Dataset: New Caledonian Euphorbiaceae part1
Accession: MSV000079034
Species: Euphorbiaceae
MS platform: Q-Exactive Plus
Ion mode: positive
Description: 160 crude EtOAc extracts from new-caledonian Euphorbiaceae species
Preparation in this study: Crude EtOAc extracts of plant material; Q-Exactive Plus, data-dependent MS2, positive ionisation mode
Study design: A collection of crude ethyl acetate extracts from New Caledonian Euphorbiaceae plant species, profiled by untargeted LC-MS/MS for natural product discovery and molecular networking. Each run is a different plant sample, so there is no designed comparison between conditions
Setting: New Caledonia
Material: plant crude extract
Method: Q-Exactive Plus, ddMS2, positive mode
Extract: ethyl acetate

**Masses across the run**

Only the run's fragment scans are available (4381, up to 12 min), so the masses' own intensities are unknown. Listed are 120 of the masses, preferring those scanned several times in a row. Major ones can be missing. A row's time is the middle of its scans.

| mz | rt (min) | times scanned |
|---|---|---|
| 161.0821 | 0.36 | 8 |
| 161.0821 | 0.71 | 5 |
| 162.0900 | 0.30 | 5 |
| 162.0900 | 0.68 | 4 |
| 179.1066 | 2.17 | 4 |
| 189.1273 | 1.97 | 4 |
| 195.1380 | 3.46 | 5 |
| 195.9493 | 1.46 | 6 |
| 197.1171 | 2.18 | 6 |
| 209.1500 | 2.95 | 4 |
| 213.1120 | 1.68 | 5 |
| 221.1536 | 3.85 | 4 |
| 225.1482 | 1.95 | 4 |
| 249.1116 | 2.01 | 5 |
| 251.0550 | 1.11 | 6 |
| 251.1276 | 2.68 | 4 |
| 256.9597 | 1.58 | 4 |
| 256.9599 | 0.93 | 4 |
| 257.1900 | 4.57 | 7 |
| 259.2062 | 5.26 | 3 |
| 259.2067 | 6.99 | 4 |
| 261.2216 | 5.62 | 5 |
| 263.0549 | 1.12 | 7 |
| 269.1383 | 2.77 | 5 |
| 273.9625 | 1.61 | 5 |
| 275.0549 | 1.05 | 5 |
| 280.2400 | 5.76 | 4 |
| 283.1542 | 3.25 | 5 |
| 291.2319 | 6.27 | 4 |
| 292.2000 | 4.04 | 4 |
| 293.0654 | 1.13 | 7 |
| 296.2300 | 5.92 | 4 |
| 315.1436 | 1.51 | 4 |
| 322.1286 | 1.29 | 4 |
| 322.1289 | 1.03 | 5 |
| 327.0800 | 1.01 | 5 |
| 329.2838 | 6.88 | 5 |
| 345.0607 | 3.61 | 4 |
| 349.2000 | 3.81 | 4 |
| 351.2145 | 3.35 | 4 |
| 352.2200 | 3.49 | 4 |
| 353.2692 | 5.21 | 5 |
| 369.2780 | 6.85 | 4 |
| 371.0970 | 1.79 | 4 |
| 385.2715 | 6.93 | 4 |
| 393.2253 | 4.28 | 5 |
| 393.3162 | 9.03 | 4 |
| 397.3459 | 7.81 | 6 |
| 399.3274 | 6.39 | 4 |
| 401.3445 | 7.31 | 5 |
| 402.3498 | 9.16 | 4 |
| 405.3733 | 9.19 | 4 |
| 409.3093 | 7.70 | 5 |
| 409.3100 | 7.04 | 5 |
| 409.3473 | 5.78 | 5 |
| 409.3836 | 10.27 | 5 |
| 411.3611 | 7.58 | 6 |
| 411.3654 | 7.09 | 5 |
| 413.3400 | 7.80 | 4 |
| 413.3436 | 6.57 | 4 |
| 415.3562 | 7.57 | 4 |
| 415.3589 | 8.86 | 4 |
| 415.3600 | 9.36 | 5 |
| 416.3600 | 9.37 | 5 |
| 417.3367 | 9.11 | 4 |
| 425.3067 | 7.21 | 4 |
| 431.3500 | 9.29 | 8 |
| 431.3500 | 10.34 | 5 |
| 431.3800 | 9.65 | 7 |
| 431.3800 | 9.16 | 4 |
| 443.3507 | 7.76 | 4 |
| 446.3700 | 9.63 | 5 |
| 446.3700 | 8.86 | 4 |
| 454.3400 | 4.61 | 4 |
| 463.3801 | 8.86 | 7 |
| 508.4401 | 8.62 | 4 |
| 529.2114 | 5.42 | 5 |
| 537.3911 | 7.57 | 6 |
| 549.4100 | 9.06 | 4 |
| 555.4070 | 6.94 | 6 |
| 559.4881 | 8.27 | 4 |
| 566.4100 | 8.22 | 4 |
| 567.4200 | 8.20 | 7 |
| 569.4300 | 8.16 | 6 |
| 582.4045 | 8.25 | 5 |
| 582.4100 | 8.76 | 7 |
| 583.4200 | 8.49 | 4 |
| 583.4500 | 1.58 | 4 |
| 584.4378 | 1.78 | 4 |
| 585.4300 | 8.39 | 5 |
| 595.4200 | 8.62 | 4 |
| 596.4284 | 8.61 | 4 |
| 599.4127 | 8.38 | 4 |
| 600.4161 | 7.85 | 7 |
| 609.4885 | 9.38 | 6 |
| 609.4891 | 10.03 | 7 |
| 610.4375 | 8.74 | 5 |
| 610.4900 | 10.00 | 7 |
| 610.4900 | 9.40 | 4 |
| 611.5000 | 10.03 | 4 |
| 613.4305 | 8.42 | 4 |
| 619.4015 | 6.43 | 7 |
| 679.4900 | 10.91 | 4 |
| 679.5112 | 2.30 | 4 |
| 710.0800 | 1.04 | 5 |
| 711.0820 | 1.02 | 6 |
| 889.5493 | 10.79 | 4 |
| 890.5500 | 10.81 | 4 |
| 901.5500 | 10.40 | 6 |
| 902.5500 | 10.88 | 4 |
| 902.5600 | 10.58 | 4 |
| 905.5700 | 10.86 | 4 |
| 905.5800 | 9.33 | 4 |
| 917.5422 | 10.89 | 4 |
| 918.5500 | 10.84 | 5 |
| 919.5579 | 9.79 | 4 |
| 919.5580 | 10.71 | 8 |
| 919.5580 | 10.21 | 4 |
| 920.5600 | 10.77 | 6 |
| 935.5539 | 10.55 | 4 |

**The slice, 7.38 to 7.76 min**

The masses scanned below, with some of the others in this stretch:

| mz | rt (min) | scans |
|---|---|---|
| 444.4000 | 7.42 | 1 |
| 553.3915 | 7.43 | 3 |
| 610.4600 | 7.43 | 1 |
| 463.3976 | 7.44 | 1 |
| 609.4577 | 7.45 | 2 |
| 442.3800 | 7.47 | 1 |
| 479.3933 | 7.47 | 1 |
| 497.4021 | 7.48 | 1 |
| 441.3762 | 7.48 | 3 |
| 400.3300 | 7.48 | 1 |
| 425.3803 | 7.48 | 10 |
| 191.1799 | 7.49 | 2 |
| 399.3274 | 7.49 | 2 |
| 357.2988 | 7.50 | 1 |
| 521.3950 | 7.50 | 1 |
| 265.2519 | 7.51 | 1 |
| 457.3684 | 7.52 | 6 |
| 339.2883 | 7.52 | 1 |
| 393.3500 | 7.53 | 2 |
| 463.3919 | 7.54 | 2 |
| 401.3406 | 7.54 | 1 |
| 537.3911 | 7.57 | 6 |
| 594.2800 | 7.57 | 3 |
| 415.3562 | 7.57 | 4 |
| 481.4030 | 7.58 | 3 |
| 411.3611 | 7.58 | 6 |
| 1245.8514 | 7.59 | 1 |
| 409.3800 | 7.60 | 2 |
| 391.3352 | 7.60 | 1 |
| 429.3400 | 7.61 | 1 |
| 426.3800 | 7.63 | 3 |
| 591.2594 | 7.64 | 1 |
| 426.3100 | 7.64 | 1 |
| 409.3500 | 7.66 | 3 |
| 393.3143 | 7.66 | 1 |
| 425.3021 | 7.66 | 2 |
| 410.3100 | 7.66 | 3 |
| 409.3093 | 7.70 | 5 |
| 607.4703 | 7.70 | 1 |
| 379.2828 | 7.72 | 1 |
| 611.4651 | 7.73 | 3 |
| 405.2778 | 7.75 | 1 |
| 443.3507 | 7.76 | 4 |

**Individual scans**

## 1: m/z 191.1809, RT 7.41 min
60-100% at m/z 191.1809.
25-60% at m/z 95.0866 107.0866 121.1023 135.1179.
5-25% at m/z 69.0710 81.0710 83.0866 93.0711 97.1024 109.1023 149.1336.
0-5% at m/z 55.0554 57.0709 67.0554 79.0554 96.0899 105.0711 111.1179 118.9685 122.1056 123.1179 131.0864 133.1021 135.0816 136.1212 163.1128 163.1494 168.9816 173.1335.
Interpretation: Small ions: 149.1336 C11H17+, 109.1023 C8H13+, 107.0866 C8H11+, 97.1024 C7H13+, 95.0866 C7H11+, 93.0711 C7H9+, 83.0866 C6H11+, 81.0710 C6H9+, 79.0554 C6H7+, 69.0710 C5H9+, 67.0554 C5H7+, 55.0554 C4H7+.

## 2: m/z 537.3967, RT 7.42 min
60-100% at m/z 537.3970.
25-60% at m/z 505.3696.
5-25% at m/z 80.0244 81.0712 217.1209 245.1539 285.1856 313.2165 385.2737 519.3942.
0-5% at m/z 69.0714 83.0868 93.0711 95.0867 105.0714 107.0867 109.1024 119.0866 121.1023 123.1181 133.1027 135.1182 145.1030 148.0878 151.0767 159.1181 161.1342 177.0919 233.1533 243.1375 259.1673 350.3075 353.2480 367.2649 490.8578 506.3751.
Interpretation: Small ions: 109.1024 C8H13+, 107.0867 C8H11+, 95.0867 C7H11+, 93.0711 C7H9+, 83.0868 C6H11+, 81.0712 C6H9+, 69.0714 C5H9+.

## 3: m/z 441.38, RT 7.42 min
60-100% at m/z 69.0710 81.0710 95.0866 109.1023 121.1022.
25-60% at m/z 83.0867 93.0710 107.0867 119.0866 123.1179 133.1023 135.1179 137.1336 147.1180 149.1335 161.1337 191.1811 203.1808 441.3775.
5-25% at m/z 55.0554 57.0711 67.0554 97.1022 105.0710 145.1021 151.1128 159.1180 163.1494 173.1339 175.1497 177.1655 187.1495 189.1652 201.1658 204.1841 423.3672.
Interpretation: Small ions: 163.1494 C12H19+, 149.1335 C11H17+, 137.1336 C10H17+, 109.1023 C8H13+, 107.0867 C8H11+, 97.1022 C7H13+, 95.0866 C7H11+, 93.0710 C7H9+, 83.0867 C6H11+, 81.0710 C6H9+, 69.0710 C5H9+, 67.0554 C5H7+, 57.0711 C4H9+, 55.0554 C4H7+.

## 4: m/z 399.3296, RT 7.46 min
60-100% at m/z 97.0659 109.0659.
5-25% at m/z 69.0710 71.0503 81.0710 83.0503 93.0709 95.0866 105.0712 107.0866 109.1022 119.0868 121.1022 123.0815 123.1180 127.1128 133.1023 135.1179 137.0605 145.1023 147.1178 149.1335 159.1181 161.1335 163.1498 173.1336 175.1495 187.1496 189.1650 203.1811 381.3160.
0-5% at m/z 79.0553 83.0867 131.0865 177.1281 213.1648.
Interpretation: Small ions: 163.1498 C12H19+, 161.1335 C12H17+, 149.1335 C11H17+, 109.1022 C8H13+, 107.0866 C8H11+, 95.0866 C7H11+, 93.0709 C7H9+, 81.0710 C6H9+, 69.0710 C5H9+.

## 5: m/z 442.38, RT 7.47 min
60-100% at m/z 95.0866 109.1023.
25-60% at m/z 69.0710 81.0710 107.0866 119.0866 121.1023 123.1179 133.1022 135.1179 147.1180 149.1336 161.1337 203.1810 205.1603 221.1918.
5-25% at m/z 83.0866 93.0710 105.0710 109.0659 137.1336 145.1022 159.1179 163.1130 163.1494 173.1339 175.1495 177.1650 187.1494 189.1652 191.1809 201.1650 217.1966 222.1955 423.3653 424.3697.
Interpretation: Ion formula probably C30H49O2+. The selected precursor is its M+1 isotope peak. Estimated probability 0.71.

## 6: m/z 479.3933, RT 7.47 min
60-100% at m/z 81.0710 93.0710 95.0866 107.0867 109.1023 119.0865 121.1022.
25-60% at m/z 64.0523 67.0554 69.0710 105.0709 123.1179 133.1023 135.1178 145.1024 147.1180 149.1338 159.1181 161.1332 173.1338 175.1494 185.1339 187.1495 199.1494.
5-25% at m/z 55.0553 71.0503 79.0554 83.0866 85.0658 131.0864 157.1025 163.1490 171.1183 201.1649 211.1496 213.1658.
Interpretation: Small ions: 163.1490 C12H19+, 161.1332 C12H17+, 149.1338 C11H17+, 131.0864 C10H11+, 109.1023 C8H13+, 107.0867 C8H11+, 95.0866 C7H11+, 93.0710 C7H9+, 83.0866 C6H11+, 81.0710 C6H9+, 79.0554 C6H7+, 69.0710 C5H9+, 67.0554 C5H7+, 55.0553 C4H7+.

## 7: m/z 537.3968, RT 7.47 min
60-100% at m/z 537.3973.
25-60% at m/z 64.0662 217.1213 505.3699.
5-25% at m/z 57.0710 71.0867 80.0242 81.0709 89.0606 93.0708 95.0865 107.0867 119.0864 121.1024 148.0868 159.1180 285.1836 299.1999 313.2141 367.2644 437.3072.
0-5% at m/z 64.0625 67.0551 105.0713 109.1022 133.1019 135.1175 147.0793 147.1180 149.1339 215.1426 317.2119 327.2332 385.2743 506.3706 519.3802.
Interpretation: Small ions: 149.1339 C11H17+, 119.0864 C9H11+, 109.1022 C8H13+, 107.0867 C8H11+, 95.0865 C7H11+, 93.0708 C7H9+, 89.0606 C4H9O2+, 81.0709 C6H9+, 71.0867 C5H11+, 67.0551 C5H7+, 57.0710 C4H9+. Often a marker: 89.0606 (polyethylene glycol unit); isomers are possible.

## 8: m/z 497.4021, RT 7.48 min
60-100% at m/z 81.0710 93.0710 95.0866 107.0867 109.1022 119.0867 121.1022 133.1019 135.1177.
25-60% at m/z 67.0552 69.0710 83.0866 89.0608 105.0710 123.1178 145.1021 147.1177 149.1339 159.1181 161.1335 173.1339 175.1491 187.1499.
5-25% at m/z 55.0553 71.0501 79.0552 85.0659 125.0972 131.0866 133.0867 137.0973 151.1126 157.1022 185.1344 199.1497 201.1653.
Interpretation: Small ions: 149.1339 C11H17+, 109.1022 C8H13+, 107.0867 C8H11+, 95.0866 C7H11+, 93.0710 C7H9+, 89.0608 C4H9O2+, 83.0866 C6H11+, 81.0710 C6H9+, 79.0552 C6H7+, 69.0710 C5H9+, 67.0552 C5H7+, 55.0553 C4H7+. Often a marker: 89.0608 (polyethylene glycol unit); isomers are possible.

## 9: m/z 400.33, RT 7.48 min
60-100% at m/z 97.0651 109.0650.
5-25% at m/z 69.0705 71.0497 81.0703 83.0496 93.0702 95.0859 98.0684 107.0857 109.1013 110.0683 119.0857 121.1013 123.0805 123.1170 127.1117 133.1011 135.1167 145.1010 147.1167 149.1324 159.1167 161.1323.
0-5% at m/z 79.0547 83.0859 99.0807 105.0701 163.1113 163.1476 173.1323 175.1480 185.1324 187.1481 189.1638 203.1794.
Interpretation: Small ions: 81.0703 C6H9+, 69.0705 C5H9+.

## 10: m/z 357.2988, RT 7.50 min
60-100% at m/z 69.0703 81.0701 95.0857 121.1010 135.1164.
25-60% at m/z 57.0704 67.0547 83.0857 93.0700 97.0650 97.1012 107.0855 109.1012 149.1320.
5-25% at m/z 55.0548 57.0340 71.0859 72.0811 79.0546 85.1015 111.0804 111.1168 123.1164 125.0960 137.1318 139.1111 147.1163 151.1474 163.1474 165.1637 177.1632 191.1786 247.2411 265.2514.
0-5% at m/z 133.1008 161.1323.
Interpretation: C21H40O4, seen as [M+H]+: MG 18:1. Double-bond position and branching are not determined. Belongs to monoacylglycerol.
Assigned peaks: 55.0548 C4H7+ | 57.0340 C3H5O+ | 57.0704 C4H9+ | 67.0547 C5H7+ | 69.0703 C5H9+ | 71.0859 C5H11+ | 79.0546 C6H7+ | 81.0701 C6H9+ | 83.0857 C6H11+ | 85.1015 C6H13+ | 93.0700 C7H9+ | 95.0857 C7H11+ | 97.0650 C6H9O+ | 97.1012 C7H13+ | 107.0855 C8H11+ | 109.1012 C8H13+ | 111.0804 C7H11O+ | 111.1168 C8H15+ | 125.0960 C8H13O+ | 137.1318 C10H17+ | 139.1111 C9H15O+ | 149.1320 C11H17+ | 151.1474 C11H19+ | 161.1323 C12H17+ | 163.1474 C12H19+ | 165.1637 C12H21+ | 177.1632 C13H21+ | 191.1786 C14H23+ | 247.2411 C18H31+ | 265.2514 C18H33O+ (loss of C3H8O3)

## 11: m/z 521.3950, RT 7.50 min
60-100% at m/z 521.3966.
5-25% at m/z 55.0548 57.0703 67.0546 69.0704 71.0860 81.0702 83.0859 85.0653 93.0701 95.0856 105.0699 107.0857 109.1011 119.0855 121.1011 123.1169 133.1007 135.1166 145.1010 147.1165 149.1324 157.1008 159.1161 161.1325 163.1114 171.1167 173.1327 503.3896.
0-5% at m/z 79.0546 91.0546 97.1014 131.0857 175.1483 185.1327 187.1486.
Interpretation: Small ions: 97.1014 C7H13+, 83.0859 C6H11+, 71.0860 C5H11+, 69.0704 C5H9+, 57.0703 C4H9+, 55.0548 C4H7+.

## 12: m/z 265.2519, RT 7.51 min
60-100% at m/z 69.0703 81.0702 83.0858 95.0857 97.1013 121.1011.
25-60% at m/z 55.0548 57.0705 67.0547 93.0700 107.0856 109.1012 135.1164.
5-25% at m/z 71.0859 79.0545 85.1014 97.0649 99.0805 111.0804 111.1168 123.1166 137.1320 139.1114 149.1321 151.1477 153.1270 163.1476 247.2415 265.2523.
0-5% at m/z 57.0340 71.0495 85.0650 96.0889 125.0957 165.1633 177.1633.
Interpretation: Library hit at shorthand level: FA 18:1 | C18H34O2 | [M+H-H2O]+.
Assigned peaks: 55.0548 C4H7+ | 57.0340 C3H5O+ | 57.0705 C4H9+ | 67.0547 C5H7+ | 69.0703 C5H9+ | 71.0495 C4H7O+ | 71.0859 C5H11+ | 79.0545 C6H7+ | 81.0702 C6H9+ | 83.0858 C6H11+ | 85.0650 C5H9O+ | 85.1014 C6H13+ | 93.0700 C7H9+ | 95.0857 C7H11+ | 97.0649 C6H9O+ | 97.1013 C7H13+ | 99.0805 C6H11O+ | 107.0856 C8H11+ | 109.1012 C8H13+ | 111.0804 C7H11O+ | 111.1168 C8H15+ | 125.0957 C8H13O+ | 137.1320 C10H17+ | 139.1114 C9H15O+ | 149.1321 C11H17+ | 151.1477 C11H19+ | 153.1270 C10H17O+ | 163.1476 C12H19+ | 165.1633 C12H21+ | 177.1633 C13H21+ (loss of C5H12O) | 247.2415 C18H31+ (loss of H2O) | 265.2523 precursor

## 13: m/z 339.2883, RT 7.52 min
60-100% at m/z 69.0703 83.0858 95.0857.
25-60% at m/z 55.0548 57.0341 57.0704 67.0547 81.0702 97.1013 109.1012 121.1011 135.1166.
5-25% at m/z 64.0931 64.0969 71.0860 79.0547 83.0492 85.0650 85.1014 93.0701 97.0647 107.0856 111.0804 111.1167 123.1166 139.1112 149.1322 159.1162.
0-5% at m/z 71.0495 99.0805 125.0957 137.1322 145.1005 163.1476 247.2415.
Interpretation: Appears at about the same time as scan 10, and together they fit one molecule, C21H40O4, as [M+H]+ there and [M+H-H2O]+ here. Lipid MG 18:1 (C21H40O4, [M+H-H2O]+), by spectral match. Belongs to monoacylglycerol.
Assigned peaks: 55.0548 C4H7+ | 57.0341 C3H5O+ | 57.0704 C4H9+ | 67.0547 C5H7+ | 69.0703 C5H9+ | 71.0495 C4H7O+ | 71.0860 C5H11+ | 79.0547 C6H7+ | 81.0702 C6H9+ | 83.0492 C5H7O+ | 83.0858 C6H11+ | 85.0650 C5H9O+ | 85.1014 C6H13+ | 93.0701 C7H9+ | 95.0857 C7H11+ | 97.0647 C6H9O+ | 97.1013 C7H13+ | 99.0805 C6H11O+ | 107.0856 C8H11+ | 109.1012 C8H13+ | 111.0804 C7H11O+ | 111.1167 C8H15+ | 125.0957 C8H13O+ | 137.1322 C10H17+ | 139.1112 C9H15O+ | 149.1322 C11H17+ | 163.1476 C12H19+ | 247.2415 C18H31+ (loss of C3H8O3)

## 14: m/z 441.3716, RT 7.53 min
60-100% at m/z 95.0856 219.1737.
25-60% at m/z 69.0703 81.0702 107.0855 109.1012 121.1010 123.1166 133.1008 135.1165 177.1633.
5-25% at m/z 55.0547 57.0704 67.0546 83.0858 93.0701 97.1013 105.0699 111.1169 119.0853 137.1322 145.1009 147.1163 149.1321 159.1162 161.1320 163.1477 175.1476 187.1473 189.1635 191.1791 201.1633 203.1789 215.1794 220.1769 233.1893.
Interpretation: [M+H]+ of C30H48O2. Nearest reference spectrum 22-Hydoxy-2-hopen-1-one, CC(C)(O)C1CCC2(C)C1CCC1(C)C2CCC2C3(C)C(=O)C=CC(C)(C)C3CCC21C; the fit is partial, so an isomer is as likely.
Assigned peaks: 67.0546 C5H7+ | 69.0703 C5H9+ | 81.0702 C6H9+ | 83.0858 C6H11+ | 93.0701 C7H9+ | 95.0856 C7H11+ | 105.0699 C8H9+ | 107.0855 C8H11+ | 109.1012 C8H13+ | 119.0853 C9H11+ | 137.1322 C10H17+ | 149.1321 C11H17+ | 161.1320 C12H17+ | 163.1477 C12H19+ | 175.1476 C13H19+ | 177.1633 C13H21+ | 187.1473 C14H19+ | 189.1635 C14H21+ | 191.1791 C14H23+ | 201.1633 C15H21+ | 203.1789 C15H23+ | 215.1794 C16H23+ | 219.1737 C15H23O+ | 233.1893 C16H25O+

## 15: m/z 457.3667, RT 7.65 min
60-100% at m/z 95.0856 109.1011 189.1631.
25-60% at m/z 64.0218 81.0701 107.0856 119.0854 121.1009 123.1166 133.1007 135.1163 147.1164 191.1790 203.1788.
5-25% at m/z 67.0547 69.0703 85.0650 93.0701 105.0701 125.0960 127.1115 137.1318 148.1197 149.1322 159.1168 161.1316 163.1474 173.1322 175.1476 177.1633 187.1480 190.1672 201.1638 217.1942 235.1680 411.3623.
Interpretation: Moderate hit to Ursolic acid, C12(C)CCC3(C(=O)O)CCC(C)C(C)C3C1=CCC1C3(C)CCC(O)C(C)(C)C3CCC12C; C30H48O3 as [M+H]+. The formula is firmer than the structure. Compound class: Lipids and lipid-like molecules / Prenol lipids.
Assigned peaks: 67.0547 C5H7+ | 69.0703 C5H9+ | 81.0701 C6H9+ | 93.0701 C7H9+ | 95.0856 C7H11+ | 105.0701 C8H9+ | 107.0856 C8H11+ | 109.1011 C8H13+ | 119.0854 C9H11+ | 137.1318 C10H17+ | 149.1322 C11H17+ | 161.1316 C12H17+ | 163.1474 C12H19+ | 173.1322 C13H17+ | 175.1476 C13H19+ | 177.1633 C13H21+ | 187.1480 C14H19+ | 189.1631 C14H21+ | 191.1790 C14H23+ | 201.1638 C15H21+ | 203.1788 C15H23+ | 217.1942 C16H25+

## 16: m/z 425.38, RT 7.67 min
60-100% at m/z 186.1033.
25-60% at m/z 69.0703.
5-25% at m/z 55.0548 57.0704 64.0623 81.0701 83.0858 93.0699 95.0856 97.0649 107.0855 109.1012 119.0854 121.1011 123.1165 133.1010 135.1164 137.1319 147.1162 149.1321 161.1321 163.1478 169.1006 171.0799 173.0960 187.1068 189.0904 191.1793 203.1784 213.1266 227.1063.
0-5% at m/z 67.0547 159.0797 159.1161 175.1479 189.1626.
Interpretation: Small ions: 83.0858 C6H11+, 69.0703 C5H9+, 57.0704 C4H9+, 55.0548 C4H7+. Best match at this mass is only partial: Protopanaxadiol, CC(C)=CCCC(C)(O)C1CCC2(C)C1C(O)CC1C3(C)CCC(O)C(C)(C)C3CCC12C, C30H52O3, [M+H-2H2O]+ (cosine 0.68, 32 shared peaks).

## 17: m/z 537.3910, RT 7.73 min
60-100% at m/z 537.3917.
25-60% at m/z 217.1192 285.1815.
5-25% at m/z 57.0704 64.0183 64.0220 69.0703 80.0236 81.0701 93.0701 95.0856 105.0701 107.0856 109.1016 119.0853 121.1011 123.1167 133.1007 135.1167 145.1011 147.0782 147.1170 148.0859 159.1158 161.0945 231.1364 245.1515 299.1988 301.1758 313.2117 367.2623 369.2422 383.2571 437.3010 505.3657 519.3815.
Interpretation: Small ions: 69.0703 C5H9+, 57.0704 C4H9+.

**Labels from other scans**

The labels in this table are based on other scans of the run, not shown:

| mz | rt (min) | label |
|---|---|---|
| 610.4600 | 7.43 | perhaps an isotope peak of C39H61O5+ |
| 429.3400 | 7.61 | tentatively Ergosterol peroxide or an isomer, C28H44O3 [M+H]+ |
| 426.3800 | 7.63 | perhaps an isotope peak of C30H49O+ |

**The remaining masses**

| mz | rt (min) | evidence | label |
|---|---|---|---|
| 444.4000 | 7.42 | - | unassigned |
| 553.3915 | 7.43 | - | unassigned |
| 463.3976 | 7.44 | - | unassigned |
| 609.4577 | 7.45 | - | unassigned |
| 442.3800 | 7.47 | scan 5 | perhaps an isotope peak of C30H49O2+ |
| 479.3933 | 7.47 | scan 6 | unassigned |
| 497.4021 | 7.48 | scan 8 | unassigned |
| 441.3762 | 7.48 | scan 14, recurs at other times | tentatively 22-Hydoxy-2-hopen-1-one or an isomer, C30H48O2 [M+H]+ (perhaps background, or a peak's tail) |
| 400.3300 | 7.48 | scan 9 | unassigned |
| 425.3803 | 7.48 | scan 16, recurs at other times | unassigned (perhaps background, or a peak's tail) |
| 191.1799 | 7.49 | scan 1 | unassigned |
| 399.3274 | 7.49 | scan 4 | unassigned |
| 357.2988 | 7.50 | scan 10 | putatively MG 18:1, C21H40O4 [M+H]+ |
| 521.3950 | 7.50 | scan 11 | unassigned |
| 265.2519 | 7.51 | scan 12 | putatively FA 18:1, C18H34O2 [M+H-H2O]+ |
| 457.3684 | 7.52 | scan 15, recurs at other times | tentatively Ursolic acid or an isomer, C30H48O3 [M+H]+ (perhaps background, or a peak's tail) |
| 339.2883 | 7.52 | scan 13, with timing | probably [M+H-H2O]+ of the molecule that gives 357.2988 (putatively MG 18:1) |
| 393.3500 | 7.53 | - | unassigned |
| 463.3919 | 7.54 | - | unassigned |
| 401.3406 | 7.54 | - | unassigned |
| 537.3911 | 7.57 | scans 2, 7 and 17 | unassigned |
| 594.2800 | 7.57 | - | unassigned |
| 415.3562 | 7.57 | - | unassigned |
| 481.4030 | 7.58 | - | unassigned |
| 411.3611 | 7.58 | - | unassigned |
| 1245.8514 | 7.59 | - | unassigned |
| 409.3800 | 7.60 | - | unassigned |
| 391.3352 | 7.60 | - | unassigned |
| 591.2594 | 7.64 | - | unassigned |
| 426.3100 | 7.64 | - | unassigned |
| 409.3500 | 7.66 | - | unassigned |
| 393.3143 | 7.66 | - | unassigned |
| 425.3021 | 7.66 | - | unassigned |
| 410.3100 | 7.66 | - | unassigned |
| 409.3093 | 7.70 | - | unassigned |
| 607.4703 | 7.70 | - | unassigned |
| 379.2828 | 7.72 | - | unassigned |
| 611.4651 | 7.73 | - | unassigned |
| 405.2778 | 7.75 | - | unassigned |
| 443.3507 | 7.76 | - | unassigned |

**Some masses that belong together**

- At 7.50 min, 2 masses probably come from one molecule, putatively MG 18:1 (C21H40O4): 357.2988 [M+H]+ and 339.2883 [M+H-H2O]+.